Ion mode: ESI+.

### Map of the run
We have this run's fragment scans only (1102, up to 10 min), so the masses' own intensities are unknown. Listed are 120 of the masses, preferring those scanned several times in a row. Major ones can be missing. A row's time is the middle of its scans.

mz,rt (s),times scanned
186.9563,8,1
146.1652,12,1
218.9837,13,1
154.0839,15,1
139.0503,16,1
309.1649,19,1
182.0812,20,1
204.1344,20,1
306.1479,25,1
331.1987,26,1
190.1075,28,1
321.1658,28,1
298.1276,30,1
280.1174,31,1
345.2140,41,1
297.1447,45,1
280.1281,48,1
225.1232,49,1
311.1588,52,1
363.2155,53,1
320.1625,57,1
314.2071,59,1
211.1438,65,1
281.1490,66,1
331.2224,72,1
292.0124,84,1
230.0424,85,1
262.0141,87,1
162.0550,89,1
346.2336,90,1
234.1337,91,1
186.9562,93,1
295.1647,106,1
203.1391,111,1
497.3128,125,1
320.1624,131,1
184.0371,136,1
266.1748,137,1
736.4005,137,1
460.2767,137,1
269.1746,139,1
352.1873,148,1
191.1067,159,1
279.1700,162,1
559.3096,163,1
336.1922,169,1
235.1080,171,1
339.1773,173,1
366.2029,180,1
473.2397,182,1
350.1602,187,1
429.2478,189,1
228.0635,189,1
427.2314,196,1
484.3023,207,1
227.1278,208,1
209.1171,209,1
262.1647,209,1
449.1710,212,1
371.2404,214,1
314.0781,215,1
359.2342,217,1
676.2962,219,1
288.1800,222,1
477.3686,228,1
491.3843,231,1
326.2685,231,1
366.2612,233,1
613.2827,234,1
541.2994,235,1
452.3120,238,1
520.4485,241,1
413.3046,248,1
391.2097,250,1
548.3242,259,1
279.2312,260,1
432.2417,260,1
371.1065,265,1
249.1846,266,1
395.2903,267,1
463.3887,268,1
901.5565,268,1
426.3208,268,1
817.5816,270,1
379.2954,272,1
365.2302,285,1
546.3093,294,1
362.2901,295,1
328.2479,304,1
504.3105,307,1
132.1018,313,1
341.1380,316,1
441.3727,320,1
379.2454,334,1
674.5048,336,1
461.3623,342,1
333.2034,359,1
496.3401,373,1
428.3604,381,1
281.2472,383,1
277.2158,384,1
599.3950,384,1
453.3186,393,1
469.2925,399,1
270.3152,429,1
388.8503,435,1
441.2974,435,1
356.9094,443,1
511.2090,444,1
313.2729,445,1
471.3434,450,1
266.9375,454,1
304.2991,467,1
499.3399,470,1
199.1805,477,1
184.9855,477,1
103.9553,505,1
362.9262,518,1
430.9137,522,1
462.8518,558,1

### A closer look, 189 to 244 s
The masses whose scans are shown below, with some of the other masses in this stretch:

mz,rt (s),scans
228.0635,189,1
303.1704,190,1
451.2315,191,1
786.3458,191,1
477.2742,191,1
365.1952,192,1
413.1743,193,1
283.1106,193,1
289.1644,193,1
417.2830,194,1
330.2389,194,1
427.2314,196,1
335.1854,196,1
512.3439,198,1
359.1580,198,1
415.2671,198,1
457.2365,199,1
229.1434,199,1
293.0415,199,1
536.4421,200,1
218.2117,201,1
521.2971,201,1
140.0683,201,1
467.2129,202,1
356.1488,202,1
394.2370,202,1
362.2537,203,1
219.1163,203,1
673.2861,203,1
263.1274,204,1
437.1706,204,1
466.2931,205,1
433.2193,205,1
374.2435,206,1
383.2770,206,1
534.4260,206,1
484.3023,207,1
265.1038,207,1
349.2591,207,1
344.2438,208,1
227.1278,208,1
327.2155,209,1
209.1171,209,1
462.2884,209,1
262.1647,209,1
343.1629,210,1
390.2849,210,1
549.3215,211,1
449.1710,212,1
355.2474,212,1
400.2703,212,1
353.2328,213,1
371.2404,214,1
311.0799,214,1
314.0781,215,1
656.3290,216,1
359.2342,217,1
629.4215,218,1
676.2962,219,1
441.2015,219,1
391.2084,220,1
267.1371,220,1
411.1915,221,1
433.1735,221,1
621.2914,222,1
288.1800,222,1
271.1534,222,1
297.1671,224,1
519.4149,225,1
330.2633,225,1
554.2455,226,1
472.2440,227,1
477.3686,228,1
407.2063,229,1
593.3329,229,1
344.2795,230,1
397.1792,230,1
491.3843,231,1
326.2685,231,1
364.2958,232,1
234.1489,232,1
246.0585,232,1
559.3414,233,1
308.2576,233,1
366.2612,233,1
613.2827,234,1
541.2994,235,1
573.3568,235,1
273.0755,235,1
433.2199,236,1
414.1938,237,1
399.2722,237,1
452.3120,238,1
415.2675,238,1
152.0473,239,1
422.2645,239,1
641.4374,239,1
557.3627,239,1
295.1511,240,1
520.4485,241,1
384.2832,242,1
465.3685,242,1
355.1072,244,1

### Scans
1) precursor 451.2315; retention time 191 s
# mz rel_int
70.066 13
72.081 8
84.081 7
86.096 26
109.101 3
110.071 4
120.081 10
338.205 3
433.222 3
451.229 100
Precursor loses H2O to 433.222. Fragments with one fitting formula: 120.081 C8H10N+, 110.071 C5H8N3+, 109.101 C8H13+, 86.096 C5H12N+, 84.081 C5H10N+, 72.081 C4H10N+, 70.066 C4H8N+. Formula: undetermined. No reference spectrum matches.

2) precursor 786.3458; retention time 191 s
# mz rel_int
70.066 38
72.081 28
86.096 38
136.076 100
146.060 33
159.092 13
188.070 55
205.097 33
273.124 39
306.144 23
Fragments with one fitting formula: 159.092 C10H11N2+, 136.076 C8H10NO+, 86.096 C5H12N+, 72.081 C4H10N+, 70.066 C4H8N+. Formula: undetermined. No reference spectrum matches.

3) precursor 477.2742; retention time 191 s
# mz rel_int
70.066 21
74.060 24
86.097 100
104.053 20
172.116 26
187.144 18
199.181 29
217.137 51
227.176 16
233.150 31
Tentatively CCC(C)C(NC(=O)C(N)CCSC)C(=O)NC(C(=O)NC(CC(C)C)C(=O)O)C(C)O or a related isomer (C21H40N4O6S, [M+H]+). Class: Carboxylic acids and derivatives.
Peak assignments: m/z 70.066 C4H8N+; m/z 74.060 C3H8NO+; m/z 86.097 C5H12N+; m/z 104.053 C4H10NS+; m/z 172.116 C9H18NS+; m/z 187.144 C9H19N2O2+; m/z 199.181 C11H23N2O+; m/z 217.137 C10H21N2OS+; m/z 227.176 C12H23N2O2+; m/z 233.150 C10H21N2O4+

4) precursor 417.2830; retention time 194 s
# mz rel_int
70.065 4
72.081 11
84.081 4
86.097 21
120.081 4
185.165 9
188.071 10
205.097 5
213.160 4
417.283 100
Fragments with one fitting formula: 120.081 C8H10N+, 86.097 C5H12N+, 84.081 C5H10N+, 72.081 C4H10N+, 70.065 C4H8N+. Formula: undetermined. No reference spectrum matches.

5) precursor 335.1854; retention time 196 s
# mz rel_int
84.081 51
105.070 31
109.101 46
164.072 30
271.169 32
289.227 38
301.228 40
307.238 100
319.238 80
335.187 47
Precursor loses CH2O2 + H2O to 271.169. Fragments with one fitting formula: 109.101 C8H13+, 105.070 C8H9+, 84.081 C5H10N+. Formula: undetermined. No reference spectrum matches.

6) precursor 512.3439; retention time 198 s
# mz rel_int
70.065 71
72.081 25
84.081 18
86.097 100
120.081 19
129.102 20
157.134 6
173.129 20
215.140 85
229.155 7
Best ion formula, uncertain: C25H46N5O6+.
Peak assignments: m/z 70.065 C4H8N+; m/z 72.081 C4H10N+; m/z 84.081 C5H10N+; m/z 86.097 C5H12N+; m/z 120.081 C8H10N+; m/z 129.102 C6H13N2O+; m/z 157.134 C8H17N2O+; m/z 173.129 C8H17N2O2+; m/z 215.140 C10H19N2O3+; m/z 229.155 C11H21N2O3+

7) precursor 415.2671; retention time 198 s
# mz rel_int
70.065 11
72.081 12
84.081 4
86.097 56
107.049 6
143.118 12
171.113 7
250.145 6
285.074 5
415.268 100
Fragments with one fitting formula: 171.113 C8H15N2O2+, 143.118 C7H15N2O+, 107.049 C7H7O+, 86.097 C5H12N+, 84.081 C5H10N+, 72.081 C4H10N+, 70.065 C4H8N+. Tentative formulas, best first: C18H35N6O5+ 0.13. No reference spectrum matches.

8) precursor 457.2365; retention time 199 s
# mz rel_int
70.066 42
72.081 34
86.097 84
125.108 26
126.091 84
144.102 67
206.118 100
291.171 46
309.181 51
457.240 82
Fragments with one fitting formula: 144.102 C7H14NO2+, 126.091 C7H12NO+, 125.108 C7H13N2+, 86.097 C5H12N+, 72.081 C4H10N+, 70.066 C4H8N+. Tentative formulas, best first: C22H37N2O6S+ 0.41. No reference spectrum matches.

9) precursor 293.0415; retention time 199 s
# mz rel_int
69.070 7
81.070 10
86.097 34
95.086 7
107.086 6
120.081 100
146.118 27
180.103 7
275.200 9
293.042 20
Fragments with one fitting formula: 107.086 C8H11+, 95.086 C7H11+, 86.097 C5H12N+, 81.070 C6H9+, 69.070 C5H9+. Tentative formulas, best first: C13H13N2O2S2+ 0.37. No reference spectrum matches.

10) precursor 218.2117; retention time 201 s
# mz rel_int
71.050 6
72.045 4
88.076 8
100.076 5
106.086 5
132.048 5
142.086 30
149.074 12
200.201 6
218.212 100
Ion formula C12H28NO2+; adduct and structure open.

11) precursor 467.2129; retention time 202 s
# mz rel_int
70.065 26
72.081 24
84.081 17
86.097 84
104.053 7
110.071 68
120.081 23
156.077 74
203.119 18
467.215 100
Best ion formula, uncertain: C24H32N2NaO6+. Another ion of the same compound would help confirm this.
Peak assignments: m/z 70.065 C4H8N+; m/z 72.081 C4H10N+; m/z 84.081 C5H10N+; m/z 86.097 C5H12N+; m/z 120.081 C8H10N+; m/z 203.119 C12H15N2O+; m/z 467.215 C24H32N2NaO6+ precursor

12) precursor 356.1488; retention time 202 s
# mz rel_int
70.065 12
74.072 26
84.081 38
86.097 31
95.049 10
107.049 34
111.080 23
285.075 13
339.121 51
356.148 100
Tentative formulas, best first: C12H26N3O7S+ 0.80. The first would be C12H25N3O7S as [M+H]+. Under C12H26N3O7S+: assigned product ions: 339.121 C12H23N2O7S+, 285.075 C8H17N2O7S+, 111.080 C7H11O+, 107.049 C7H7O+, 95.049 C6H7O+, 86.097 C5H12N+, 84.081 C5H10N+, 70.065 C4H8N+. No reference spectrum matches.

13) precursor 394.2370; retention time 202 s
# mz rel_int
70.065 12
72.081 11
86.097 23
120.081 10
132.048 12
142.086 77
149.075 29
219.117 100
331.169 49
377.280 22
Tentative formulas, best first: C25H32NO3+ 0.52; C17H36N3O5S+ 0.21. The first would be C25H31NO3 as [M+H]+. Under C25H32NO3+: assigned product ions: 331.169 C23H23O2+, 219.117 C17H15+, 142.086 C7H12NO2+, 120.081 C8H10N+, 86.097 C5H12N+, 72.081 C4H10N+, 70.065 C4H8N+. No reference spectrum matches.

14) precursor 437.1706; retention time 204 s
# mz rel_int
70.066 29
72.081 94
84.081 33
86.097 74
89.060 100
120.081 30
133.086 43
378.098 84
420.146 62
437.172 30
Precursor loses NH3 to 420.146, C3H9N to 378.098. Tentative formulas, best first: C24H25N2O6+ 0.75; C19H30N2NaO6S+ 0.17. Under C24H25N2O6+: assigned product ions: 420.146 C24H22NO6+, 378.098 C21H16NO6+, 120.081 C8H10N+, 86.097 C5H12N+, 84.081 C5H10N+, 72.081 C4H10N+, 70.066 C4H8N+. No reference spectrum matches.

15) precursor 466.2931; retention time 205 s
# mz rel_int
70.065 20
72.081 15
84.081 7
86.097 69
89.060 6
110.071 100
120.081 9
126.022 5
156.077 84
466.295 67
Fragments with one fitting formula: 120.081 C8H10N+, 110.071 C5H8N3+, 89.060 C4H9O2+, 86.097 C5H12N+, 84.081 C5H10N+, 72.081 C4H10N+, 70.065 C4H8N+. Formula: undetermined. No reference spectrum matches.

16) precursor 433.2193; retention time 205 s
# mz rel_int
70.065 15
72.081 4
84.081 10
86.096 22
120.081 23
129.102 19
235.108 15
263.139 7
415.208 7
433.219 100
Precursor loses H2O to 415.208. Fragments with one fitting formula: 129.102 C6H13N2O+, 120.081 C8H10N+, 86.096 C5H12N+, 84.081 C5H10N+, 72.081 C4H10N+, 70.065 C4H8N+. Tentative formulas, best first: C20H29N6O5+ 0.48; C19H33N2O9+ 0.13. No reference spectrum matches.

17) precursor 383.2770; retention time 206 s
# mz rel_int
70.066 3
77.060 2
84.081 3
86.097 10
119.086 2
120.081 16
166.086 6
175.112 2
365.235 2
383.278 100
Fragments with one fitting formula: 120.081 C8H10N+, 119.086 C9H11+, 86.097 C5H12N+, 84.081 C5H10N+, 77.060 C3H9O2+, 70.066 C4H8N+. Formula: undetermined. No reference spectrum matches.

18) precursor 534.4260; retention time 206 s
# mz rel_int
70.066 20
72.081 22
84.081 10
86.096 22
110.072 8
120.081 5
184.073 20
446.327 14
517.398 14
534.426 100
Precursor loses NH3 to 517.398. Fragments with one fitting formula: 120.081 C8H10N+, 86.096 C5H12N+, 84.081 C5H10N+, 72.081 C4H10N+, 70.066 C4H8N+. Formula: undetermined. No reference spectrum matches.

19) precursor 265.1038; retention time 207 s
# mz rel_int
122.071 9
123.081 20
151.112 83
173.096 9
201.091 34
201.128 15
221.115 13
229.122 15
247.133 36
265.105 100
Precursor loses CO2 to 221.115. Fragments with one fitting formula: 151.112 C10H15O+, 123.081 C8H11O+, 122.071 C6H8N3+. Formula: undetermined. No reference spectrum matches.

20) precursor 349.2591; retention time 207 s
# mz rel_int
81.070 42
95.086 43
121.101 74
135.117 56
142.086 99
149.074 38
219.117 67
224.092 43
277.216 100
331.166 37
Fragments with one fitting formula: 142.086 C7H12NO2+, 135.117 C10H15+, 121.101 C9H13+, 95.086 C7H11+, 81.070 C6H9+. Tentative formulas, best first: C19H33N4O2+ 0.13. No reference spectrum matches.

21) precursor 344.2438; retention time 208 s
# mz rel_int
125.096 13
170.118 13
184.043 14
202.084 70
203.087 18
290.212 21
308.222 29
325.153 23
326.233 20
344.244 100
Best ion formula, uncertain: C18H34NO5+. This scan alone may not settle the call.
Peak assignments: m/z 125.096 C8H13O+; m/z 170.118 C9H16NO2+; m/z 290.212 C18H28NO2+; m/z 308.222 C18H30NO3+; m/z 326.233 C18H32NO4+; m/z 344.244 C18H34NO5+ precursor

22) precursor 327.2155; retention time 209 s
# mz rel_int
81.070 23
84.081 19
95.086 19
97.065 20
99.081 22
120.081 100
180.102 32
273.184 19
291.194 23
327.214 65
Precursor loses 2 H2O to 291.194, 3 H2O to 273.184. Fragments with one fitting formula: 120.081 C8H10N+, 99.081 C6H11O+, 97.065 C6H9O+, 95.086 C7H11+, 84.081 C5H10N+, 81.070 C6H9+. Formula: undetermined. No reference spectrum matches.

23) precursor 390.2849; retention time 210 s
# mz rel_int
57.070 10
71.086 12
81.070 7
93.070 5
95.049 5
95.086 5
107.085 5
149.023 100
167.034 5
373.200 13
Likely formula C20H36O6 ([M+NH4]+, ion C20H40NO6+). This scan alone may not settle the call.
Peak assignments: m/z 57.070 C4H9+; m/z 71.086 C5H11+; m/z 81.070 C6H9+; m/z 93.070 C7H9+; m/z 95.049 C6H7O+; m/z 95.086 C7H11+; m/z 107.085 C8H11+; m/z 149.023 C8H5O3+; m/z 167.034 C8H7O4+

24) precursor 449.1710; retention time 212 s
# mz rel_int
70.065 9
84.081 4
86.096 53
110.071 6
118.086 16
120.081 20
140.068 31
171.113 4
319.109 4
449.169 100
Fragments with one fitting formula: 120.081 C8H10N+, 118.086 C5H12NO2+, 110.071 C5H8N3+, 86.096 C5H12N+, 84.081 C5H10N+, 70.065 C4H8N+. Formula: undetermined. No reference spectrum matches.

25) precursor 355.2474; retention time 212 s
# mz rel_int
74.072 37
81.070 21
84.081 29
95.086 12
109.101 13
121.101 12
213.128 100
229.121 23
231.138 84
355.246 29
Fragments with one fitting formula: 121.101 C9H13+, 109.101 C8H13+, 95.086 C7H11+, 84.081 C5H10N+, 81.070 C6H9+, 74.072 C2H8N3+. Formula: undetermined. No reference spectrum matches.

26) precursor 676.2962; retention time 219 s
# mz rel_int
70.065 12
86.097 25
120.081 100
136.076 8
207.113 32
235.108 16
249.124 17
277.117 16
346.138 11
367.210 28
Likely formula C35H41N5O9 ([M+H]+, ion C35H42N5O9+). This scan alone may not settle the call.
Peak assignments: m/z 70.065 C4H8N+; m/z 86.097 C5H12N+; m/z 120.081 C8H10N+; m/z 136.076 C8H10NO+; m/z 207.113 C11H15N2O2+; m/z 235.108 C12H15N2O3+; m/z 249.124 C13H17N2O3+
Structure candidates for C35H41N5O9 [M+H]+, most likely first: 0.16 NC(Cc1ccccc1)C(=O)NC(CCC(=O)O)C(=O)NC(CO)C(=O)NC(Cc1ccccc1)C(=O)NC(Cc1ccccc1)C(=O)O (in silico); 0.84 not listed

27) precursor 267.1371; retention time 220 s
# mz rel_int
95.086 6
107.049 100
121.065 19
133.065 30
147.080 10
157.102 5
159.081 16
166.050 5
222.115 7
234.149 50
Best ion formula, uncertain: C18H19O2+.
Peak assignments: m/z 95.086 C7H11+; m/z 107.049 C7H7O+; m/z 121.065 C8H9O+; m/z 133.065 C9H9O+; m/z 147.080 C10H11O+; m/z 157.102 C12H13+; m/z 159.081 C11H11O+

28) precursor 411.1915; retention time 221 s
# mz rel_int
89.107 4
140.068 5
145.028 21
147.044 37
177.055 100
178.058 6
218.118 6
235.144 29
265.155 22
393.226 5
Likely COc1cc(C=CC(=O)NCCCCNC(=O)C=Cc2ccc(O)cc2)ccc1O (C23H26N2O5, [M+H]+). Class: Cinnamic acids and derivatives.
Peak assignments: m/z 145.028 C9H5O2+; m/z 147.044 C9H7O2+ coumaroyl acylium; m/z 177.055 C10H9O3+ feruloyl acylium; m/z 218.118 C13H16NO2+ (*CCCCNC(=O)C=Cc1ccc(O)cc1); m/z 235.144 C13H19N2O2+ (*NCCCCNC(=O)C=Cc1ccc(O)cc1); m/z 265.155 C14H21N2O3+
Structure candidates for C23H26N2O5 [M+H]+, most likely first: 0.71 COc1cc(C=CC(=O)NCCCCNC(=O)C=Cc2ccc(O)cc2)ccc1O; 0.04 Coumaroyl feruloylputrescine, COc1cc(C=CC(=O)N(CCCCN)C(=O)C=Cc2ccc(O)cc2)ccc1O; 0.25 not listed

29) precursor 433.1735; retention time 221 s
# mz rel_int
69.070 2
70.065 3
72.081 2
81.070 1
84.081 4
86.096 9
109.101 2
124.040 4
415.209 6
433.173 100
Elutes with scan 28, and the two masses fit one molecule, C23H26N2O5, as [M+H]+ there and [M+Na]+ here. [M+Na]+ of C23H26N2O5; best candidate, uncertain: COc1cc(C=CC(=O)NCCCCNC(=O)C=Cc2ccc(O)cc2)ccc1O. Class: Cinnamic acids and derivatives. Another ion of the same compound would help confirm this.
Peak assignments: m/z 69.070 C5H9+; m/z 70.065 C4H8N+; m/z 72.081 C4H10N+; m/z 81.070 C6H9+; m/z 84.081 C5H10N+; m/z 86.096 C5H12N+; m/z 109.101 C8H13+; m/z 124.040 C6H6NO2+; m/z 433.173 C23H26N2NaO5+ precursor

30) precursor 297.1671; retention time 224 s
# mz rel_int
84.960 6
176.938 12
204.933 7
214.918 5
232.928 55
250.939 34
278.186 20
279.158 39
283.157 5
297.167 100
Likely formula C14H26O5 ([M+Na]+, ion C14H26NaO5+).

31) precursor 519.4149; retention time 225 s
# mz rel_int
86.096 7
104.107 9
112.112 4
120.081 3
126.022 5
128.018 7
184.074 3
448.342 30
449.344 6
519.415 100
Fragments with one fitting formula: 120.081 C8H10N+, 112.112 C7H14N+, 104.107 C5H14NO+, 86.096 C5H12N+. Tentative formulas, best first: C31H55N2O4+ 0.43. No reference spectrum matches.

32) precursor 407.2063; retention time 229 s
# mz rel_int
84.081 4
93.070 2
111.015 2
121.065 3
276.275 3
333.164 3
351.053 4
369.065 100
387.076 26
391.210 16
Best ion formula, uncertain: C22H31O7+. This spectrum alone may not be enough to confirm it. Some main peaks are unassigned, so the spectrum may be mixed.

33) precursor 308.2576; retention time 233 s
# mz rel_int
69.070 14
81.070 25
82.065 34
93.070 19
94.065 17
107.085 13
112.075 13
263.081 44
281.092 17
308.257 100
Ion formula C19H34NO2+; adduct and structure open. This scan alone may not settle the call.
Peak assignments: m/z 69.070 C5H9+; m/z 81.070 C6H9+; m/z 93.070 C7H9+; m/z 107.085 C8H11+; m/z 308.257 C19H34NO2+ precursor

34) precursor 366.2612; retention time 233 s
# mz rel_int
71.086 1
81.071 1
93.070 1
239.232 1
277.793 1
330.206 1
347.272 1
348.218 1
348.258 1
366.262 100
Best ion formula, uncertain: C19H37NNaO4+. This scan alone may not settle the call.

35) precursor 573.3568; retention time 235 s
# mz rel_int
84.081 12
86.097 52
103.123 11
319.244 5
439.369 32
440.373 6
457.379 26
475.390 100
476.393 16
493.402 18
Likely formula C29H52N2O7S ([M+H]+, ion C29H53N2O7S+). Class: Steroids and steroid derivatives.
Peak assignments: m/z 84.081 C5H10N+; m/z 86.097 C5H12N+; m/z 103.123 C5H15N2+; m/z 475.390 C29H51N2O3+; m/z 493.402 C29H53N2O4+
Structure candidates for C29H52N2O7S [M+H]+, most likely first: 0.09 CC(CCC(=O)NCCCCCN)C1CCC2C3C(O)CC4CC(OS(=O)(=O)O)CCC4(C)C3CC(O)C12C (in silico); 0.03 CC(CCC(=O)NCCCCCN)C1CCC2C3C(OS(=O)(=O)O)CC4CC(O)CCC4(C)C3CC(O)C12C (in silico); 0.03 CC(CCC(=O)NCCCCCN)C1CCC2C3C(O)CC4CC(O)CCC4(C)C3CC(OS(=O)(=O)O)C12C (in silico); 0.85 not listed

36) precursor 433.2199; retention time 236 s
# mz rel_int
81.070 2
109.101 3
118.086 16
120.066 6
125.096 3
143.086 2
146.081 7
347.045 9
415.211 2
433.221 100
Best ion formula, uncertain: C22H34NaO7+. Another ion of the same compound would help confirm this.

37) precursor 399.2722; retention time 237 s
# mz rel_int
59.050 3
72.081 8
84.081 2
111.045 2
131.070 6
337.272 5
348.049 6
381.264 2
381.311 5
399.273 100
Fragments with one fitting formula: 131.070 C6H11O3+, 111.045 C6H7O2+, 84.081 C5H10N+, 72.081 C4H10N+, 59.050 C3H7O+. Formula: undetermined. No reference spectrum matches.

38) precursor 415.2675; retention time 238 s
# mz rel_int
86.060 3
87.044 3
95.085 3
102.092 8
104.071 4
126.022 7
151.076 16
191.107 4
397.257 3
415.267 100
Precursor loses H2O to 397.257. Fragments with one fitting formula: 104.071 C4H10NO2+, 102.092 C5H12NO+, 95.085 C7H11+, 87.044 C4H7O2+, 86.060 C4H8NO+. Formula: undetermined. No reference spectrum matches.

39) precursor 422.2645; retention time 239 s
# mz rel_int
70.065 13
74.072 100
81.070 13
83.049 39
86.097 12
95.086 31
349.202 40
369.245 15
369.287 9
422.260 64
Fragments with one fitting formula: 95.086 C7H11+, 86.097 C5H12N+, 83.049 C5H7O+, 81.070 C6H9+, 74.072 C2H8N3+, 70.065 C4H8N+. Tentative formulas, best first: C22H36N3O5+ 0.35. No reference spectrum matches.

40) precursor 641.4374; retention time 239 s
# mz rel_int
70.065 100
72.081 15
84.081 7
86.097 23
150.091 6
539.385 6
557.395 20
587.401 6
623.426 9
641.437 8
Tentative formulas, best first: C34H61N2O9+ 0.56. The first would be C34H60N2O9 as [M+H]+. Under C34H61N2O9+: fragment formulas: 623.426 C34H59N2O8+, 557.395 C33H53N2O5+, 539.385 C33H51N2O4+, 150.091 C9H12NO+, 86.097 C5H12N+, 84.081 C5H10N+, 72.081 C4H10N+, 70.065 C4H8N+. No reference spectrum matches.

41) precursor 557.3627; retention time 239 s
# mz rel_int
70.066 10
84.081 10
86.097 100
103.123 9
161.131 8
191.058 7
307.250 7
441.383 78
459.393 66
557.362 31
Best ion formula, uncertain: C29H53N2O6S+.
Peak assignments: m/z 70.066 C4H8N+; m/z 84.081 C5H10N+; m/z 86.097 C5H12N+; m/z 103.123 C5H15N2+; m/z 459.393 C29H51N2O2+; m/z 557.362 C29H53N2O6S+ precursor

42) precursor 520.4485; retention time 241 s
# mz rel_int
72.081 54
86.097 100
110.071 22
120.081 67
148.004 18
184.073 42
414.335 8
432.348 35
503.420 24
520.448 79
Tentative formulas, best first: C31H58N3O3+ 0.63. Under C31H58N3O3+: assigned product ions: 503.420 C31H55N2O3+, 432.348 C27H46NO3+, 120.081 C8H10N+, 110.071 C5H8N3+, 86.097 C5H12N+, 72.081 C4H10N+. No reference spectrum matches.

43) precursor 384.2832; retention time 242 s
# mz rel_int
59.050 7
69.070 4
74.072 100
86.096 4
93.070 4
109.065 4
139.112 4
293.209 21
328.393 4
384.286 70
Likely formula C20H37N3O4 ([M+H]+, ion C20H38N3O4+).
Peak assignments: m/z 59.050 C3H7O+; m/z 69.070 C5H9+; m/z 109.065 C7H9O+; m/z 139.112 C9H15O+; m/z 293.209 C16H27N3O2+•; m/z 384.286 C20H38N3O4+ precursor

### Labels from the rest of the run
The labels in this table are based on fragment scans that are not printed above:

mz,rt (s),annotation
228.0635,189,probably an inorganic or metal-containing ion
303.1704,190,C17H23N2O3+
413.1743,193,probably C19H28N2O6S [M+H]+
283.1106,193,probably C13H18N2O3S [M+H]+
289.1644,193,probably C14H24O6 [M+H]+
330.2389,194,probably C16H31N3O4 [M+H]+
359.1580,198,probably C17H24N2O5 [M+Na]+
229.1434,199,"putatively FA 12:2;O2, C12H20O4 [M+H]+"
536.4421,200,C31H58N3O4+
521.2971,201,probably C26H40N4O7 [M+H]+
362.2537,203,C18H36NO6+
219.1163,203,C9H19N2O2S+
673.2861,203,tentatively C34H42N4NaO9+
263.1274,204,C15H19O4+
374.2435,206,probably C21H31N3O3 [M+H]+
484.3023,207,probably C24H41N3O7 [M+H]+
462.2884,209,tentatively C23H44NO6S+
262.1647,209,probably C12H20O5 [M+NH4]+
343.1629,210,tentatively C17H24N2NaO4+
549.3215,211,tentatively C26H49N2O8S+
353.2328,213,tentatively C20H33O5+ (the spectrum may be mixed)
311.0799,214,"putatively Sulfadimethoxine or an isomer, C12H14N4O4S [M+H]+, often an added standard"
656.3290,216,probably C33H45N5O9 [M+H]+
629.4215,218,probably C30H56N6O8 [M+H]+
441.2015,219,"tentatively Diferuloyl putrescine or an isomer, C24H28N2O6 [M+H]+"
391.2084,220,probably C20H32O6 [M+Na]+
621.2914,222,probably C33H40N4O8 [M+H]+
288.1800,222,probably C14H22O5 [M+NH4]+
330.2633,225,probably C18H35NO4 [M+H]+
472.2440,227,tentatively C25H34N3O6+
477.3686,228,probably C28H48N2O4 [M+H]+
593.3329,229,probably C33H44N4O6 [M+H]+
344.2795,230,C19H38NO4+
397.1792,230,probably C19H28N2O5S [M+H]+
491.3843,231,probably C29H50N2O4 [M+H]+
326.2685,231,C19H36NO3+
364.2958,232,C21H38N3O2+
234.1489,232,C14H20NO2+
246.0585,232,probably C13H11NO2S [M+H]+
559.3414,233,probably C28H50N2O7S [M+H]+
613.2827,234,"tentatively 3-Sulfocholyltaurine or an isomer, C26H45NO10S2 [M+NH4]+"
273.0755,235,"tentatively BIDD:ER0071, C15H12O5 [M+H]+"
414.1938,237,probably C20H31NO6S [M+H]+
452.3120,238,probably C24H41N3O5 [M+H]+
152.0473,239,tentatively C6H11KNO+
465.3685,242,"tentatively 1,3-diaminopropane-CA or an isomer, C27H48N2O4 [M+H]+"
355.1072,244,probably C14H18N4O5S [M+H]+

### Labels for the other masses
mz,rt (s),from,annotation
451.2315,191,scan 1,not assigned
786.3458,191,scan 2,not assigned
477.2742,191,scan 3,"tentatively CCC(C)C(NC(=O)C(N)CCSC)C(=O)NC(C(=O)NC(CC(C)C)C(=O)O)C(C)O or an isomer, C21H40N4O6S [M+H]+"
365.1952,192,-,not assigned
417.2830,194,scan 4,not assigned
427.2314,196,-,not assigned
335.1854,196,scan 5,not assigned
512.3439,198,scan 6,tentatively C25H46N5O6+
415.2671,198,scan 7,not assigned
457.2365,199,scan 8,not assigned
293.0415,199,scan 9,not assigned
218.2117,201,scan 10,probably C12H28NO2+
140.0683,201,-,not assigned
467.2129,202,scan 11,tentatively C24H32N2NaO6+
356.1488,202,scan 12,not assigned
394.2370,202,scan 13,not assigned
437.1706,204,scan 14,not assigned
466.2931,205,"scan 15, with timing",probably [M+H-H2O]+ of the molecule that gives 484.3023 (C24H41N3O7)
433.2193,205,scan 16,not assigned
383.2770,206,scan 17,not assigned
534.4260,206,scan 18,not assigned
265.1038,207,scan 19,not assigned
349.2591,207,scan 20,not assigned
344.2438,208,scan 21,tentatively C18H34NO5+
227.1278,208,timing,probably [M+H-H2O]+ of the molecule that gives 262.1647 (C12H20O5)
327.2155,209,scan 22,not assigned
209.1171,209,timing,probably [M+H-2H2O]+ of the molecule that gives 262.1647 (C12H20O5)
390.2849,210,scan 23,probably C20H36O6 [M+NH4]+
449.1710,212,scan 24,not assigned
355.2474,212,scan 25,not assigned
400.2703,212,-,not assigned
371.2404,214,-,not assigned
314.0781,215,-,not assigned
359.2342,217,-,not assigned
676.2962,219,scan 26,probably C35H41N5O9 [M+H]+
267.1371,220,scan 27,tentatively C18H19O2+
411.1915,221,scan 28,"likely COc1cc(C=CC(=O)NCCCCNC(=O)C=Cc2ccc(O)cc2)ccc1O, C23H26N2O5 [M+H]+"
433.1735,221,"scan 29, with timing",probably [M+Na]+ of the molecule that gives 411.1915 (C23H26N2O5)
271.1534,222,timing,probably [M+H]+ of the molecule that gives 288.1800 (C14H22O5)
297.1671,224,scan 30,probably C14H26O5 [M+Na]+
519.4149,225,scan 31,not assigned
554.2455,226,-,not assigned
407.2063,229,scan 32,tentatively C22H31O7+ (the spectrum may be mixed)
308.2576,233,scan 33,probably C19H34NO2+
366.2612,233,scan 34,tentatively C19H37NNaO4+
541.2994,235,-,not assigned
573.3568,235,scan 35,probably C29H52N2O7S [M+H]+
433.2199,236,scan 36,tentatively C22H34NaO7+
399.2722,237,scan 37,not assigned
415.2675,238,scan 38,not assigned
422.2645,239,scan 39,not assigned
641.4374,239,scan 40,not assigned
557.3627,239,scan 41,tentatively C29H53N2O6S+
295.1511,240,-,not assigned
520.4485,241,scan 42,not assigned
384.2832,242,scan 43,probably C20H37N3O4 [M+H]+

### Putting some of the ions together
- At 207 s, 2 masses probably come from one molecule, C24H41N3O7: 484.3023 [M+H]+ and 466.2931 [M+H-H2O]+.
- At 209 s, 3 masses probably come from one molecule, C12H20O5: 262.1647 [M+NH4]+, 227.1278 [M+H-H2O]+ and 209.1171 [M+H-2H2O]+.
- At 221 s, 2 masses probably come from one molecule, likely COc1cc(C=CC(=O)NCCCCNC(=O)C=Cc2ccc(O)cc2)ccc1O (C23H26N2O5): 411.1915 [M+H]+ and 433.1735 [M+Na]+.
- At 222 s, 2 masses probably come from one molecule, C14H22O5: 288.1800 [M+NH4]+ and 271.1534 [M+H]+.